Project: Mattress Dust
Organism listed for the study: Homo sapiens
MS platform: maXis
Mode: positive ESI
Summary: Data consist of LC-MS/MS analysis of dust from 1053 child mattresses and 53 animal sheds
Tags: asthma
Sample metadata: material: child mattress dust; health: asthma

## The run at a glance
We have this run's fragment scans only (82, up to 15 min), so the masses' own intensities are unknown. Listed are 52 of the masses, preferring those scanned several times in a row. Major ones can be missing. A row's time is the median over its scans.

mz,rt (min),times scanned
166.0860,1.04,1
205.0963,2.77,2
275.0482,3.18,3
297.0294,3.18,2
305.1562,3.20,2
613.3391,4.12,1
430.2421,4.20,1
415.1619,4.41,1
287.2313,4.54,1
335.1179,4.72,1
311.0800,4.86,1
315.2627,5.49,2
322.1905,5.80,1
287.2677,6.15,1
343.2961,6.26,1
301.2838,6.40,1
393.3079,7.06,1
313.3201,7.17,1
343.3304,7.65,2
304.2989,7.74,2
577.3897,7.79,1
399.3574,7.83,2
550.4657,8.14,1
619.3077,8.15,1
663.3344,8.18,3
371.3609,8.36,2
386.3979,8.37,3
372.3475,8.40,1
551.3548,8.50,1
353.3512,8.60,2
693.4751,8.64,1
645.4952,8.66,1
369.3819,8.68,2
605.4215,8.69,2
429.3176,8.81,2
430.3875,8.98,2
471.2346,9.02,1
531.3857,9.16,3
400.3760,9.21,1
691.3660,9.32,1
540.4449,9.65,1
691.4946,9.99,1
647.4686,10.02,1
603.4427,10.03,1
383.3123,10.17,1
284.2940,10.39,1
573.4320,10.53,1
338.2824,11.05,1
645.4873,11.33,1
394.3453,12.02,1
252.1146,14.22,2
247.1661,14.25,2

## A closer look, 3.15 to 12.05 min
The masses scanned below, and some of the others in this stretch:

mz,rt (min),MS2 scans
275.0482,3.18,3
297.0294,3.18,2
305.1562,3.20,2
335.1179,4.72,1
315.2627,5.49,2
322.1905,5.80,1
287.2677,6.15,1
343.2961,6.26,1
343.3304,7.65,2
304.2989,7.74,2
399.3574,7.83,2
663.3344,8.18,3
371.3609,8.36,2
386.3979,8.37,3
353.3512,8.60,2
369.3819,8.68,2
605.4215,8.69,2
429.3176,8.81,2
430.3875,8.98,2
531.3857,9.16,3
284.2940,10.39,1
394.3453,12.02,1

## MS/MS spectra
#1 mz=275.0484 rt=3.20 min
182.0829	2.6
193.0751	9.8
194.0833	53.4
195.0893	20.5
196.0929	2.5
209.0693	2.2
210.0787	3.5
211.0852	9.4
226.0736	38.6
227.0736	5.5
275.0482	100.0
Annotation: Neutral formula C13H10N2O3S ([M+H]+); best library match Ensulizole, SMILES O=S(=O)(O)c1ccc2[nH]c(-c3ccccc3)nc2c1. Isomers are not excluded. (Organoheterocyclic compounds / Benzimidazoles).
Peak formulas, by exact mass:
  m/z 193.0751 C13H9N2+ from *c1ccc2[nH]c(-c3ccccc3)nc2c1
  m/z 211.0852 C13H11N2O+ (O2S lost)
  m/z 275.0482 C13H11N2O3S+ (precursor)

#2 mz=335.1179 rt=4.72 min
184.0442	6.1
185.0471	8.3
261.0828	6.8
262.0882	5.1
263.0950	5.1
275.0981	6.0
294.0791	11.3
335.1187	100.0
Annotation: Ion formula C21H20O2P+; adduct and structure open. Class: Benzene and substituted derivatives.

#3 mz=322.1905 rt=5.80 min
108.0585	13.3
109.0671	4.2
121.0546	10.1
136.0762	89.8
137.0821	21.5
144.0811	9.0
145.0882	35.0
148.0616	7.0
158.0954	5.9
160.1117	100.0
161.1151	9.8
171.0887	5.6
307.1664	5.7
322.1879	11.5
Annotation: Ion formula C20H24N3O+; adduct and structure open.
Peak formulas, by exact mass:
  m/z 136.0762 C8H10NO+
  m/z 144.0811 C10H10N+
  m/z 158.0954 C11H12N+
  m/z 160.1117 C11H14N+
  m/z 322.1879 C20H24N3O+ (precursor)

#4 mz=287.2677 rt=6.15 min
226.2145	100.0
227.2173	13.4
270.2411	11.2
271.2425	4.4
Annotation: Ion C16H35N2O2+, likely [M+H]+ of C16H34N2O2; structure open.
Peak formulas, by exact mass:
  m/z 226.2145 C14H28NO+ (C2H7NO lost)
  m/z 270.2411 C16H32NO2+ (NH3 lost)
Candidates for C16H34N2O2 [M+H]+, with the chance of each:
  N-[2-(2-hydroxyethylamino)ethyl]dodecanamide, CCCCCCCCCCCC(=O)NCCNCCO: 0.47
  N-(2-aminoethyl)-N-(2-hydroxyethyl)dodecanamide, CCCCCCCCCCCC(=O)N(CCN)CCO: 0.05
  other: 0.48

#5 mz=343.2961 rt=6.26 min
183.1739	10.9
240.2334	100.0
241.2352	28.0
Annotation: Ion formula C19H39N2O3+; adduct and structure open. Class: Carboxylic acids and derivatives.
Peak formulas, by exact mass:
  m/z 183.1739 C12H23O+
  m/z 240.2334 C15H30NO+

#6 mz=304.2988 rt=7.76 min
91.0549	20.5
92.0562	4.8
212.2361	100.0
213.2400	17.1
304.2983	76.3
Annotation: Benzododecinium, CCCCCCCCCCCC[N+](C)(C)Cc1ccccc1 or a close isomer (C21H38N, [M]+). Class: Benzene and substituted derivatives.
Peak formulas, by exact mass:
  m/z 91.0549 C7H7+
  m/z 212.2361 C14H30N+ (C7H8 lost)
  m/z 304.2983 C21H38N+ (precursor)

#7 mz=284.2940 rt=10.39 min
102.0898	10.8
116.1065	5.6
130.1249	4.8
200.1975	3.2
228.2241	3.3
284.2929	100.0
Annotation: Ion C18H38NO+, likely [M+H]+ of C18H37NO; structure open. Class: Fatty Acyls.
Peak formulas, by exact mass:
  m/z 102.0898 C5H12NO+
  m/z 116.1065 C6H14NO+
  m/z 284.2929 C18H38NO+ (precursor)
Candidates for C18H37NO [M+H]+, with the chance of each:
  Dodecanamide, N-hexyl-, CCCCCCCCCCCC(=O)NCCCCCC: 0.47
  N-tridecylpentanamide, CCCCCCCCCCCCCNC(=O)CCCC: 0.14
  N-ethylpalmitamide, CCCCCCCCCCCCCCCC(=O)NCC: 0.04
  other: 0.35

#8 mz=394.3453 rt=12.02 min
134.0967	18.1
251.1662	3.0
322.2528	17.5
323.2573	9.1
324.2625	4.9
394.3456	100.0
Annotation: Neutral formula C28H43N ([M+H]+); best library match DODPA, SMILES CC(C)(CC(C)(C)C)c1ccc(Nc2ccc(C(C)(C)CC(C)(C)C)cc2)cc1.
Peak formulas, by exact mass:
  m/z 134.0967 C9H12N+
  m/z 322.2528 C23H32N+ from *C(C)(C)c1ccc(Nc2ccc(C(C)(C)CC(C)(C)C)cc2)cc1
  m/z 394.3456 C28H44N+ (precursor)

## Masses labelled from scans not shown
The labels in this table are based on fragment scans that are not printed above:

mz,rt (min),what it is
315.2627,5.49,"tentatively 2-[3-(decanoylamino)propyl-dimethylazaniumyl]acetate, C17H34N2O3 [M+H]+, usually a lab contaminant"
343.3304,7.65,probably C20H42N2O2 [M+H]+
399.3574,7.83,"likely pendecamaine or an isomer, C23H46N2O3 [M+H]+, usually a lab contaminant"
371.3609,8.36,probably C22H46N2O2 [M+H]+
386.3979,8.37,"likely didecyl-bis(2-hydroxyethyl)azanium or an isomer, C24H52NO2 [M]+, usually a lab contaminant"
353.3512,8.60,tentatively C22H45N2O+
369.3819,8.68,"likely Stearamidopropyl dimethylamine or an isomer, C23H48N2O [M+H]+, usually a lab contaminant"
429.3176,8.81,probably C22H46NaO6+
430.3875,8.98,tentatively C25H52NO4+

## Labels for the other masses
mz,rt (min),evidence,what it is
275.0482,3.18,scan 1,"putatively Ensulizole, C13H10N2O3S [M+H]+, usually a lab contaminant"
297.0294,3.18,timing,"probably [M+Na]+ of the molecule that gives 275.0482 (putatively Ensulizole), usually a lab contaminant"
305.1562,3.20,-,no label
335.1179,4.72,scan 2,C21H20O2P+
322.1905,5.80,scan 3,C20H24N3O+
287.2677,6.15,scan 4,probably C16H34N2O2 [M+H]+
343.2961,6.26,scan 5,C19H39N2O3+
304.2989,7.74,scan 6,"Benzododecinium or an isomer, C21H38N [M]+, usually a lab contaminant"
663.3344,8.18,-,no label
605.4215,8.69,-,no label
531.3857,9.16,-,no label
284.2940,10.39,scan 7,probably C18H37NO [M+H]+
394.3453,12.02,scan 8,"putatively DODPA, C28H43N [M+H]+, usually a lab contaminant"

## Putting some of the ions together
- At 3.18 min, 2 masses probably come from one molecule, putatively Ensulizole (C13H10N2O3S), usually a lab contaminant: 275.0482 [M+H]+ and 297.0294 [M+Na]+.